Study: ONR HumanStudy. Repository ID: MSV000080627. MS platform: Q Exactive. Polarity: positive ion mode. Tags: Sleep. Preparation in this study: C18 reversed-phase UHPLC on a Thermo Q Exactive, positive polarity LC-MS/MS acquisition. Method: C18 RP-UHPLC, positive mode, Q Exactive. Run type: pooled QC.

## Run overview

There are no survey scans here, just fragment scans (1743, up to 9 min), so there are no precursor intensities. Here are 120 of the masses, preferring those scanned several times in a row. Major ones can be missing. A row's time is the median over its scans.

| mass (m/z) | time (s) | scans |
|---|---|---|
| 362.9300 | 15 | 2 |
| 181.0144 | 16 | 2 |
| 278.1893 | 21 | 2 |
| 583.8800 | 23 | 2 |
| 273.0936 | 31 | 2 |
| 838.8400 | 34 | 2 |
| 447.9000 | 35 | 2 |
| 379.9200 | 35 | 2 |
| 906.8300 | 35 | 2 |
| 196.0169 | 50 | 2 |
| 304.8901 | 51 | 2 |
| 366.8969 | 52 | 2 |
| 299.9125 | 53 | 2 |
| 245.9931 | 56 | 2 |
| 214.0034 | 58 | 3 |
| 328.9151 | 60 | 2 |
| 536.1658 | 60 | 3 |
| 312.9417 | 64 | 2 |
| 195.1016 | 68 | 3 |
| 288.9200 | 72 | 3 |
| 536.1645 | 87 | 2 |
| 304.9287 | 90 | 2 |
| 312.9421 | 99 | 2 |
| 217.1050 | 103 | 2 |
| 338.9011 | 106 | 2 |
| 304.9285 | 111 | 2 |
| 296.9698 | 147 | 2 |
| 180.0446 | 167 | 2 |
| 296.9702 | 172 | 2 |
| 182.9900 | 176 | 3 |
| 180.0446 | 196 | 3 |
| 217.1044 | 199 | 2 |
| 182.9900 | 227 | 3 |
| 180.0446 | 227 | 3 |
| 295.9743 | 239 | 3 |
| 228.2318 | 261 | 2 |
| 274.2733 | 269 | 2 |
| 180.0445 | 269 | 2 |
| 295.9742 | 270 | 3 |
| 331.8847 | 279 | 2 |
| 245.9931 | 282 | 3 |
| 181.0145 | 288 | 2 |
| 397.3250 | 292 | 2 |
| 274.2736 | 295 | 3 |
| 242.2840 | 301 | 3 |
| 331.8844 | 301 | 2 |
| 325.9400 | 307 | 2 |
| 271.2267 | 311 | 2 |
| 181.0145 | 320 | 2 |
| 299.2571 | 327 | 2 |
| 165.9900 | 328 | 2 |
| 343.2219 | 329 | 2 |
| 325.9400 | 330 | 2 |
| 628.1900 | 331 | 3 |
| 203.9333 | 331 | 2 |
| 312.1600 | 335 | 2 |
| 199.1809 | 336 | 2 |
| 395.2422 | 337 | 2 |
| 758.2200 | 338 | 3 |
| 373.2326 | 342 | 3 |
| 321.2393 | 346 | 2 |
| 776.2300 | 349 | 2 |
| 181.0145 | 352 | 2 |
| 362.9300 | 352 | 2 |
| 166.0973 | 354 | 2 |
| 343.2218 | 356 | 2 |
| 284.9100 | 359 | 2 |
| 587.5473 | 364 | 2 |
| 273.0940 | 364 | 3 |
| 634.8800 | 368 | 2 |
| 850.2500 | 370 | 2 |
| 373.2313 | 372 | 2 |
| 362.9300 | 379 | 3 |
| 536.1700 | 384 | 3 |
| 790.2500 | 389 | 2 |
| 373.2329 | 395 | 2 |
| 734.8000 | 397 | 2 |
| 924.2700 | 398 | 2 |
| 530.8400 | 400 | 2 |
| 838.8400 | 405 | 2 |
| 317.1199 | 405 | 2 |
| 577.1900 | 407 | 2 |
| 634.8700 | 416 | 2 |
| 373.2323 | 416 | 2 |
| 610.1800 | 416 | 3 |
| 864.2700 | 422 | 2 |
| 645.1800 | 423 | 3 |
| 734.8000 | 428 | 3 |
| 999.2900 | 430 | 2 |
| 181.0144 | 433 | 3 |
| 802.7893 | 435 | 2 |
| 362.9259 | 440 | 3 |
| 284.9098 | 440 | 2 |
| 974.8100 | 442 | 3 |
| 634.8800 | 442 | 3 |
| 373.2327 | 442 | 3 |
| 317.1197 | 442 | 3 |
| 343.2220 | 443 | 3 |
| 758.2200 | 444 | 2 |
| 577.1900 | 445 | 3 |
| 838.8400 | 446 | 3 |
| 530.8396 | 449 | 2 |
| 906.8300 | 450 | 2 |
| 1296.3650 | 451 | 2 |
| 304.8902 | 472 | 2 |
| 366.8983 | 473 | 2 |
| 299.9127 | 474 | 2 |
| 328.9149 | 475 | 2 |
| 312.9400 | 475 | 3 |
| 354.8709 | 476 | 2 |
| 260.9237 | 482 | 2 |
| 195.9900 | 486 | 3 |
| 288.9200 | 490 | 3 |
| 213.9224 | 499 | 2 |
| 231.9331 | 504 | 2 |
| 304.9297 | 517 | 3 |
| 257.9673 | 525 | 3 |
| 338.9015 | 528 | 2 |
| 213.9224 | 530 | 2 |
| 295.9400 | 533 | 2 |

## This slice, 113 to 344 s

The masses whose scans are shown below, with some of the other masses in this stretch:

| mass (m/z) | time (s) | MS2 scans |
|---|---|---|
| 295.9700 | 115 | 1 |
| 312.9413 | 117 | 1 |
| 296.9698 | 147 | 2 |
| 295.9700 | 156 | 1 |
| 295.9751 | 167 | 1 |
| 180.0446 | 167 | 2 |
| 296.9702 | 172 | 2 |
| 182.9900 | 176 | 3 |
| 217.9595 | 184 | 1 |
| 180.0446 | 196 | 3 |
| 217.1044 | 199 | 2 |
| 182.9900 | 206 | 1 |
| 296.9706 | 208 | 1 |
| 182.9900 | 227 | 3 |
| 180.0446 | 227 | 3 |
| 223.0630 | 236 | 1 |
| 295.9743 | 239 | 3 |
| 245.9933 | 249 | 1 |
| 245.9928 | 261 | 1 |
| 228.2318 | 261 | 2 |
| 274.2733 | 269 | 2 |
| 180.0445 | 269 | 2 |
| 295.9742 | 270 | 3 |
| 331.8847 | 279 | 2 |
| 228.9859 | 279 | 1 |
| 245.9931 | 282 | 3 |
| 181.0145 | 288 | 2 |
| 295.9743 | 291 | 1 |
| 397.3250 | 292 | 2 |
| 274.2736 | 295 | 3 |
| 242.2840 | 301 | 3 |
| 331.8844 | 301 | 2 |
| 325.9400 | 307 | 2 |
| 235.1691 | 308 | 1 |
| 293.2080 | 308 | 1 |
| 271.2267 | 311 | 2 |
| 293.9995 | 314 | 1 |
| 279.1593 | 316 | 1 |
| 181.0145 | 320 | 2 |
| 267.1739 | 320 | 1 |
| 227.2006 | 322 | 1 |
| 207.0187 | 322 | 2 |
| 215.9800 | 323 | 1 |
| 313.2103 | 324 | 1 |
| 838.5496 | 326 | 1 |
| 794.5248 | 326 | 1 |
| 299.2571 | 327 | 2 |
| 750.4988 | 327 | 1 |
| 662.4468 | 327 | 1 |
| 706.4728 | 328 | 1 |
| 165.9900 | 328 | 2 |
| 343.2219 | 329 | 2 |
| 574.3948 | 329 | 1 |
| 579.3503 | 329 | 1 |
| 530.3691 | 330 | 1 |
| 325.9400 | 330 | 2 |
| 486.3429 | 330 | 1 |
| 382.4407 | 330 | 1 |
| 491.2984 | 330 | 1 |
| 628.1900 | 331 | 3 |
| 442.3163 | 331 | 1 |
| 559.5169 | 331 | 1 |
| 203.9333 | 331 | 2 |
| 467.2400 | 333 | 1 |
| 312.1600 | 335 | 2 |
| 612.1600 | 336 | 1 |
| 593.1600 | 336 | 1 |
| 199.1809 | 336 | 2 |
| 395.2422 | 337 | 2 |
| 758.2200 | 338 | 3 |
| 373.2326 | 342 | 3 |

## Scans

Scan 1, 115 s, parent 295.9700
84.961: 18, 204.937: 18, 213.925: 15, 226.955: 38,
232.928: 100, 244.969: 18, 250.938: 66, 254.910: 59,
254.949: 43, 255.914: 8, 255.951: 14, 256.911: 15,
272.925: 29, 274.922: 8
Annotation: Reads as inorganic or metal-containing ion.

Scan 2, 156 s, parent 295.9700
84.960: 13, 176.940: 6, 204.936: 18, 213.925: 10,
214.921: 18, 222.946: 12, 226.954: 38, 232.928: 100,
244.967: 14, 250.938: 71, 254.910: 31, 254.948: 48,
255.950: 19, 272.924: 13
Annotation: Reads as inorganic or metal-containing ion.

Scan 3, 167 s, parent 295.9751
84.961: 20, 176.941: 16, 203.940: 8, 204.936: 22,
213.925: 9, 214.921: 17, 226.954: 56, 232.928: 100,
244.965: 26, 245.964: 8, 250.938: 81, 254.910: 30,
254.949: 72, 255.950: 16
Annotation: Reads as inorganic or metal-containing ion.

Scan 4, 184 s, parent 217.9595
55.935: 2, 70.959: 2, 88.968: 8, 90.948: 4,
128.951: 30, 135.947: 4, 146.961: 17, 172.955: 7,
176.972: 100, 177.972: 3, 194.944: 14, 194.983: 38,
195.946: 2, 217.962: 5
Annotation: Reads as inorganic or metal-containing ion.

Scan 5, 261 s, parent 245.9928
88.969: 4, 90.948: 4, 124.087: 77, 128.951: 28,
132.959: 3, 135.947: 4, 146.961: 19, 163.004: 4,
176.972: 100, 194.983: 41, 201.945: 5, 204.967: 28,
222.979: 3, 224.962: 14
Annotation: Reads as inorganic or metal-containing ion.

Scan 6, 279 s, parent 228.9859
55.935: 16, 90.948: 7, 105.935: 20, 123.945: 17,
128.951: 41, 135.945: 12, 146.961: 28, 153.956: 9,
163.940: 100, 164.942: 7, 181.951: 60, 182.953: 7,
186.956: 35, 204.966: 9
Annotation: Reads as inorganic or metal-containing ion.

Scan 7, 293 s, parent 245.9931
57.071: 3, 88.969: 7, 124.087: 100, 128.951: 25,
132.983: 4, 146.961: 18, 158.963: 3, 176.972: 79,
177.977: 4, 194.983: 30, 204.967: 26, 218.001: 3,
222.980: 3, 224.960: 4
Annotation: Reads as inorganic or metal-containing ion.

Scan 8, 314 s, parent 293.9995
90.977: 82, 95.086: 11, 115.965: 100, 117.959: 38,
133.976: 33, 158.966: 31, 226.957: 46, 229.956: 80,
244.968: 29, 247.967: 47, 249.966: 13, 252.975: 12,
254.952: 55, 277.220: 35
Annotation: Unknown.

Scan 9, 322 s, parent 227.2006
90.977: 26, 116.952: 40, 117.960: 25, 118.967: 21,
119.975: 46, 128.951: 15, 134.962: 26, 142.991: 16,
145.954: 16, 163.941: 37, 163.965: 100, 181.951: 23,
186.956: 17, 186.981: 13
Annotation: Likely formula C14H26O2 ([M+H]+, ion C14H27O2+). Some main peaks are unassigned, so the spectrum may be mixed.

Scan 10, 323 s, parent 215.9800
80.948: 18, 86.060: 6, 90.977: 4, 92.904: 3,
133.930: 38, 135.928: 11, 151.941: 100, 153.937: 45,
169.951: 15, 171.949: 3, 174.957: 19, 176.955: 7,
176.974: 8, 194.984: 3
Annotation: Reads as inorganic or metal-containing ion.

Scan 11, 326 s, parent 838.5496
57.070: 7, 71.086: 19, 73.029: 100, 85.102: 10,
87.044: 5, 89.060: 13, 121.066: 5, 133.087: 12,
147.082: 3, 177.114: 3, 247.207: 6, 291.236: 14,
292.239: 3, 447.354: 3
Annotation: Likely formula C42H76O15 ([M+NH4]+, ion C42H80NO15+).
Fragment ions:
m/z 247.207 C17H27O+
m/z 121.066 C8H9O+
m/z 89.060 C4H9O2+
m/z 87.044 C4H7O2+
m/z 85.102 C6H13+
m/z 73.029 C3H5O2+
m/z 71.086 C5H11+
m/z 57.070 C4H9+
Possible structures for C42H76O15 [M+NH4]+ (probability):
CCCCCCCCCc1ccc(OCCOCCOCCOCCOCCOCCOCCOCCOCCOCCOCCOCCOCCC(=O)O)cc1 20%
CCCCCCCCCc1ccc(OCCOCCOCCOCCOCCOCCOCCOCCOCCOCCOCCOCCOCCOC=O)cc1 (in silico) 13%
CCCCCCCCCc1ccc(OCCOCCOCCOCCOCCOCCOCCOCCOCCOCCOCCOCCOCC(=O)OC)cc1 5%
something else 62%

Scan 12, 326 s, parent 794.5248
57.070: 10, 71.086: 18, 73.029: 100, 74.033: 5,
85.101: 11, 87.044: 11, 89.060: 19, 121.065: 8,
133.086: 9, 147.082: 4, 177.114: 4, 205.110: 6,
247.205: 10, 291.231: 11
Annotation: Likely formula C40H72O14 ([M+NH4]+, ion C40H76NO14+).
Fragment ions:
m/z 291.231 C19H31O2+
m/z 247.205 C17H27O+
m/z 133.086 C6H13O3+
m/z 121.065 C8H9O+
m/z 89.060 C4H9O2+
m/z 87.044 C4H7O2+
m/z 85.101 C6H13+
m/z 73.029 C3H5O2+
m/z 71.086 C5H11+
m/z 57.070 C4H9+
Possible structures for C40H72O14 [M+NH4]+ (probability):
CCCCCCCCCc1ccc(OCCOCCOCCOCCOCCOCCOCCOCCOCCOCCOCCOCC(=O)OC)cc1 12%
CCCCCCCCCc1ccc(OCCOCCOCCOCCOCCOCCOCCOCCOCCOCCOCCOCCC(=O)O)cc1 10%
CCCCCCCCCc1ccc(OCCOCCOCCOCCOCCOCCOCCOCCOCCOCCOCCOCCOC=O)cc1 (in silico) 6%
something else 72%

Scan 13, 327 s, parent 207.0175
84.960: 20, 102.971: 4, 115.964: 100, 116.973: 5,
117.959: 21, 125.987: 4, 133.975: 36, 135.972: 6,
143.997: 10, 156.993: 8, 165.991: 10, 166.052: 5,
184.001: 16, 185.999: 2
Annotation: Reads as inorganic or metal-containing ion.

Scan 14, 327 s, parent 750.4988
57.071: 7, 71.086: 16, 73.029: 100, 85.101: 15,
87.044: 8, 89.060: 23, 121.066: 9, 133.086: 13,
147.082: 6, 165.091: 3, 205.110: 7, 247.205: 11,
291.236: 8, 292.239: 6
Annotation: Likely formula C38H68O13 ([M+NH4]+, ion C38H72NO13+). Class: Phenol ethers.
Fragment ions:
m/z 247.205 C17H27O+
m/z 133.086 C6H13O3+
m/z 121.066 C8H9O+
m/z 89.060 C4H9O2+
m/z 87.044 C4H7O2+
m/z 85.101 C6H13+
m/z 73.029 C3H5O2+
m/z 71.086 C5H11+
m/z 57.071 C4H9+
Possible structures for C38H68O13 [M+NH4]+ (probability):
CCCCCCCCCc1ccc(OCCOCCOCCOCCOCCOCCOCCOCCOCCOCCOCCC(=O)O)cc1 13%
CCCCCCCCCc1ccc(OCCOCCOCCOCCOCCOCCOCCOCCOCCOCCOCC(=O)OC)cc1 10%
CCCCCCCCCc1ccc(OCCOCCOCCOCCOCCOCCOCCOCCOCCOCCOCCOC=O)cc1 (in silico) 10%
something else 67%

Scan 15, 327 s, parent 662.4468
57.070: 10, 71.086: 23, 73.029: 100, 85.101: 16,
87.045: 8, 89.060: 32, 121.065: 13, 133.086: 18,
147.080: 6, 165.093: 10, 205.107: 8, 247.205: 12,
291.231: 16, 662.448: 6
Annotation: Likely formula C34H60O11 ([M+NH4]+, ion C34H64NO11+).
Fragment ions:
m/z 662.448 C34H64NO11+ precursor
m/z 291.231 C19H31O2+
m/z 247.205 C17H27O+
m/z 205.107 C9H17O5+
m/z 147.080 C10H11O+
m/z 133.086 C6H13O3+
m/z 121.065 C8H9O+
m/z 89.060 C4H9O2+
m/z 87.045 C4H7O2+
m/z 85.101 C6H13+
m/z 73.029 C3H5O2+
m/z 71.086 C5H11+
m/z 57.070 C4H9+
Possible structures for C34H60O11 [M+NH4]+ (probability):
CCCCCCCCCc1ccc(OCCOCCOCCOCCOCCOCCOCCOCCOCCOC=O)cc1 (in silico) 14%
CCCCCCCCCc1ccc(OCCOCCOCCOCCOCCOCCOCCOCCOCCC(=O)O)cc1 13%
CCCCCCCCCc1ccc(OCCOCCOCCOCCOCCOCCOCCOCCOCC(=O)OC)cc1 5%
something else 68%

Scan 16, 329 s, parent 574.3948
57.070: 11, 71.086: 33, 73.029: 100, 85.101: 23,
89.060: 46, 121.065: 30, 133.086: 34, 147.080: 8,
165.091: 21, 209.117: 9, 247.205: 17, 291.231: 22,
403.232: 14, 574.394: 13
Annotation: [M+NH4]+ of C30H52O9; a weak lead is CCCCCCCCCc1ccc(OCCOCCOCCOCCOCCOCCOCCC(=O)O)cc1 or something close to it.
Fragment ions:
m/z 574.394 C30H56NO9+ precursor
m/z 403.232 C20H35O8+
m/z 291.231 C19H31O2+
m/z 247.205 C17H27O+
m/z 209.117 C12H17O3+
m/z 165.091 C10H13O2+
m/z 147.080 C10H11O+
m/z 133.086 C6H13O3+
m/z 121.065 C8H9O+
m/z 89.060 C4H9O2+
m/z 85.101 C6H13+
m/z 73.029 C3H5O2+
m/z 71.086 C5H11+
m/z 57.070 C4H9+
Possible structures for C30H52O9 [M+NH4]+ (probability):
CCCCCCCCCc1ccc(OCCOCCOCCOCCOCCOCCOCCC(=O)O)cc1 21%
CCCCCCCCCc1ccc(OCCOCCOCCOCCOCCOCCOCCOC=O)cc1 (in silico) 5%
something else 74%

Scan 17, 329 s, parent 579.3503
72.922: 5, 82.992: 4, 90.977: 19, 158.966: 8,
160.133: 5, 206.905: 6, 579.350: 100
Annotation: Elutes with scan 16, and the two masses fit one molecule, C30H52O9, as [M+NH4]+ there and [M+Na]+ here. The ion is then C30H52NaO9+.

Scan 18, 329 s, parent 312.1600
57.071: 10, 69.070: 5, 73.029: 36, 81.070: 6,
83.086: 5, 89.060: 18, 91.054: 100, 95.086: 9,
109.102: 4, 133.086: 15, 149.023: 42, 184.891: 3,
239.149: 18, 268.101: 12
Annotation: No annotation.

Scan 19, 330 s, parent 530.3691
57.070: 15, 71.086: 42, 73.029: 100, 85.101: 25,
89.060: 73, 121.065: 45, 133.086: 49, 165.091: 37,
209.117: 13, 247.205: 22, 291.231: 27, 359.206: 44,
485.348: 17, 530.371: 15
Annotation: [M+NH4]+ of C28H48O8; a weak lead is CCCCCCCCc1ccc(OCCOCCOCCOCCOCCOCCOCC=O)cc1 or something close to it.
Fragment ions:
m/z 530.371 C28H52NO8+ precursor
m/z 485.348 C27H49O7+ (loss of CH3NO)
m/z 359.206 C18H31O7+
m/z 291.231 C19H31O2+
m/z 247.205 C17H27O+
m/z 209.117 C12H17O3+
m/z 165.091 C10H13O2+
m/z 121.065 C8H9O+
m/z 85.101 C6H13+
m/z 73.029 C3H5O2+
m/z 71.086 C5H11+
m/z 57.070 C4H9+

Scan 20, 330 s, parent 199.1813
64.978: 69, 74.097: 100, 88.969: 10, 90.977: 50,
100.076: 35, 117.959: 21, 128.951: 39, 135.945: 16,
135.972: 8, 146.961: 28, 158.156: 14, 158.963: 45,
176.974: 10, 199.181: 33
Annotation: Tentative composition C11H23N2O+. A better scan would help confirm this. Some main peaks are unassigned, so the spectrum may be mixed.

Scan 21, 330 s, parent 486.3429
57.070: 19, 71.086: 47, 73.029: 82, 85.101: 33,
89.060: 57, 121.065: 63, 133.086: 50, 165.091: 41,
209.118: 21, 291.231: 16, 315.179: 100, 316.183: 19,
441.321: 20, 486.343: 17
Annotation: Likely formula C26H44O7 ([M+NH4]+, ion C26H48NO7+).
Fragment ions:
m/z 486.343 C26H48NO7+ precursor
m/z 441.321 C25H45O6+ (loss of CH3NO)
m/z 315.179 C16H27O6+
m/z 291.231 C19H31O2+
m/z 209.118 C12H17O3+
m/z 165.091 C10H13O2+
m/z 121.065 C8H9O+
m/z 85.101 C6H13+
m/z 73.029 C3H5O2+
m/z 71.086 C5H11+
m/z 57.070 C4H9+
Possible structures for C26H44O7 [M+NH4]+ (probability):
CCCCCCCCCc1ccc(OCCOCCOCCOCCOCCC(=O)O)cc1 13%
something else 87%

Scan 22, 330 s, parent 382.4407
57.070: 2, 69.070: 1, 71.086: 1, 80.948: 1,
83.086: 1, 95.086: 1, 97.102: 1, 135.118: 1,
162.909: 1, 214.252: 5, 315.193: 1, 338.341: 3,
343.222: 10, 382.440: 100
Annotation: Tentative composition C26H56N+.

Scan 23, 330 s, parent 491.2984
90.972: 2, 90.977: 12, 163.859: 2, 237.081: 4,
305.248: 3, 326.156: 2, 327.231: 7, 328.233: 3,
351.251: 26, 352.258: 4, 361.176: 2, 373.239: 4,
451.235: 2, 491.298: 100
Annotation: Elutes with scan 21, and together they fit one molecule, C26H44O7, as [M+NH4]+ there and [M+Na]+ here. So this ion is probably C26H44NaO7+.
Fragment ions:
m/z 491.298 C26H44NaO7+ precursor
m/z 373.239 C23H33O4+
m/z 351.251 C19H36NaO4+
m/z 327.231 C20H32NaO2+
m/z 305.248 C20H33O2+

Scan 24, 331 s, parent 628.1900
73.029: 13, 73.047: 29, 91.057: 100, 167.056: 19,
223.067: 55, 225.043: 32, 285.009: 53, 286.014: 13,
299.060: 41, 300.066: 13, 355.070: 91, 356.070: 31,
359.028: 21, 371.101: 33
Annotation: Reads as siloxane background ion.

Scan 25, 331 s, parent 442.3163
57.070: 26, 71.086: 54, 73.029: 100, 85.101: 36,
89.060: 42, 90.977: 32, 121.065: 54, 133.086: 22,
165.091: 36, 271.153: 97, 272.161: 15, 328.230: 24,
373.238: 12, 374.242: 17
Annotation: Likely formula C24H40O6 ([M+NH4]+, ion C24H44NO6+).
Fragment ions:
m/z 271.153 C14H23O5+
m/z 165.091 C10H13O2+
m/z 121.065 C8H9O+
m/z 85.101 C6H13+
m/z 73.029 C3H5O2+
m/z 71.086 C5H11+
m/z 57.070 C4H9+

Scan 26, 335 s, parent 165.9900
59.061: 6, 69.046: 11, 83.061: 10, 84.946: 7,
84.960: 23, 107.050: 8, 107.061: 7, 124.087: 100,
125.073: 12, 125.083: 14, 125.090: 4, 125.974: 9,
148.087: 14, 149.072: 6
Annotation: Unassigned.

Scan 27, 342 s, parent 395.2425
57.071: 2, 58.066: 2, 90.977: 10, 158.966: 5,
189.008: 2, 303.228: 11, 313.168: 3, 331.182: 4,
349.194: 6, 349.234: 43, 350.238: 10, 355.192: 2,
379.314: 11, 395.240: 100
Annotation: Tentative composition C20H36NaO6+.
Fragment ions:
m/z 395.240 C20H36NaO6+ precursor
m/z 349.234 C19H34NaO4+ (loss of CH2O2)
m/z 303.228 C18H32NaO2+ (loss of C2H4O4)
m/z 57.071 C4H9+

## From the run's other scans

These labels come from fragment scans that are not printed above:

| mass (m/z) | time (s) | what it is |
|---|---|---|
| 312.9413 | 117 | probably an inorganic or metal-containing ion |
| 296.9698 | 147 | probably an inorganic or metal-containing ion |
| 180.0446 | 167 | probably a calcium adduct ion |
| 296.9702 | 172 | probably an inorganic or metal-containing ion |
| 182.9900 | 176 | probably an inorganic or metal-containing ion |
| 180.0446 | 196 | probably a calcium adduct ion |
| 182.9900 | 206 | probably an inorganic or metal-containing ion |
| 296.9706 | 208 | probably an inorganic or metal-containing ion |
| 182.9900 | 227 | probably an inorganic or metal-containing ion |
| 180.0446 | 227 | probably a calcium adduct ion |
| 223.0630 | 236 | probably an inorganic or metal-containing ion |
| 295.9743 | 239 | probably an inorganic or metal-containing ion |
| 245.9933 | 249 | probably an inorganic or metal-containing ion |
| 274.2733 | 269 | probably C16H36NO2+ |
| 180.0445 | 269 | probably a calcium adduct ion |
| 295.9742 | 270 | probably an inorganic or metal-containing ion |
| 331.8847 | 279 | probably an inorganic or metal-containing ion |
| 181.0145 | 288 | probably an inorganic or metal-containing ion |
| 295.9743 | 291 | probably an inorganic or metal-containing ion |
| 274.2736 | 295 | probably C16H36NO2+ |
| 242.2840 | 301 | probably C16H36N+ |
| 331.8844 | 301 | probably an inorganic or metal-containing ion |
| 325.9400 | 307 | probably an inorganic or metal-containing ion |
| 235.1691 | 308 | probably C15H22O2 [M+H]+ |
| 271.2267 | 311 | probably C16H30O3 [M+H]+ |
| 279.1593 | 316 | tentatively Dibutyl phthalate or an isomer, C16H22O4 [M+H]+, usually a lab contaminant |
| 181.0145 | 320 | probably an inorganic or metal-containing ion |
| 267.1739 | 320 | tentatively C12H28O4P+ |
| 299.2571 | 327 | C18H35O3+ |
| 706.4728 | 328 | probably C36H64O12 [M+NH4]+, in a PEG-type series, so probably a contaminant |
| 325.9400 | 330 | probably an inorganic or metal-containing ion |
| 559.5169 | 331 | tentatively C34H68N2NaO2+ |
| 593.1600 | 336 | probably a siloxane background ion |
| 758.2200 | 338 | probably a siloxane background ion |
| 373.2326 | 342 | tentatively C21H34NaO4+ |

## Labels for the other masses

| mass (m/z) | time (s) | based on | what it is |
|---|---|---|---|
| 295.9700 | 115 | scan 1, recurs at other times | probably an inorganic or metal-containing ion (perhaps background, or a peak's tail) |
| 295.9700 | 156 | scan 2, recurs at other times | probably an inorganic or metal-containing ion (perhaps background, or a peak's tail) |
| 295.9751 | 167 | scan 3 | probably an inorganic or metal-containing ion |
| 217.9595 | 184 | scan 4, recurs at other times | probably an inorganic or metal-containing ion (perhaps background, or a peak's tail) |
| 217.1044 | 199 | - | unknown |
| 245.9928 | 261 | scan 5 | probably an inorganic or metal-containing ion |
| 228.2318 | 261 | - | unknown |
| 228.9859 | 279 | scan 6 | probably an inorganic or metal-containing ion |
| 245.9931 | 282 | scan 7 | probably an inorganic or metal-containing ion |
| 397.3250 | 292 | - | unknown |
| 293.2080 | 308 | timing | probably [M+Na]+ of the molecule that gives 271.2267 (C16H30O3) |
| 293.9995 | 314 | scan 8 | unknown |
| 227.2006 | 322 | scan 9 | probably C14H26O2 [M+H]+ (the spectrum may be mixed) |
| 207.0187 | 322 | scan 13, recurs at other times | probably an inorganic or metal-containing ion (perhaps background, or a peak's tail) |
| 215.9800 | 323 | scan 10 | probably an inorganic or metal-containing ion |
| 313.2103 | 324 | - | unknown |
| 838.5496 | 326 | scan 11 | probably C42H76O15 [M+NH4]+, in a PEG-type series, so probably a contaminant |
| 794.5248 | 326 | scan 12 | probably C40H72O14 [M+NH4]+, in a PEG-type series, so probably a contaminant |
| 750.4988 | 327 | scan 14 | probably C38H68O13 [M+NH4]+, in a PEG-type series, so probably a contaminant |
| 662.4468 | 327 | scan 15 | probably C34H60O11 [M+NH4]+, in a PEG-type series, so probably a contaminant |
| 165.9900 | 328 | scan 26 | unknown |
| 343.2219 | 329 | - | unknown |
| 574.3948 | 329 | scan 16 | tentatively CCCCCCCCCc1ccc(OCCOCCOCCOCCOCCOCCOCCC(=O)O)cc1 or an isomer, C30H52O9 [M+NH4]+, usually a lab contaminant |
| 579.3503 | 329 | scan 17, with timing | probably [M+Na]+ of the molecule that gives 574.3948 (C30H52O9), usually a lab contaminant |
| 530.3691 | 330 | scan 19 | tentatively CCCCCCCCc1ccc(OCCOCCOCCOCCOCCOCCOCC=O)cc1 or an isomer, C28H48O8 [M+NH4]+, usually a lab contaminant |
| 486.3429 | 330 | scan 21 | probably C26H44O7 [M+NH4]+, in a PEG-type series, so probably a contaminant |
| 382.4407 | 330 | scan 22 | tentatively C26H56N+ |
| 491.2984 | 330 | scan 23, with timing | probably [M+Na]+ of the molecule that gives 486.3429 (C26H44O7), in a PEG-type series, so probably a contaminant |
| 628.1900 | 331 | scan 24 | probably a siloxane background ion |
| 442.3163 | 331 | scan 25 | probably C24H40O6 [M+NH4]+, in a PEG-type series, so probably a contaminant |
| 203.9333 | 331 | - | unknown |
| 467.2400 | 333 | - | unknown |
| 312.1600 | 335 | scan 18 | unknown |
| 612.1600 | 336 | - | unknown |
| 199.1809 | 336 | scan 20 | tentatively C11H23N2O+ (the spectrum may be mixed) |
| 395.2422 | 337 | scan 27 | tentatively C20H36NaO6+ |

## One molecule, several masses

- At 311 s, 2 masses probably come from one molecule, C16H30O3: 271.2267 [M+H]+ and 293.2080 [M+Na]+.
- At 329 s, 2 masses probably come from one molecule, tentatively CCCCCCCCCc1ccc(OCCOCCOCCOCCOCCOCCOCCC(=O)O)cc1 or an isomer (C30H52O9), usually a lab contaminant: 574.3948 [M+NH4]+ and 579.3503 [M+Na]+.
- At 330 s, 2 masses probably come from one molecule, C26H44O7, in a PEG-type series, so probably a contaminant: 486.3429 [M+NH4]+ and 491.2984 [M+Na]+.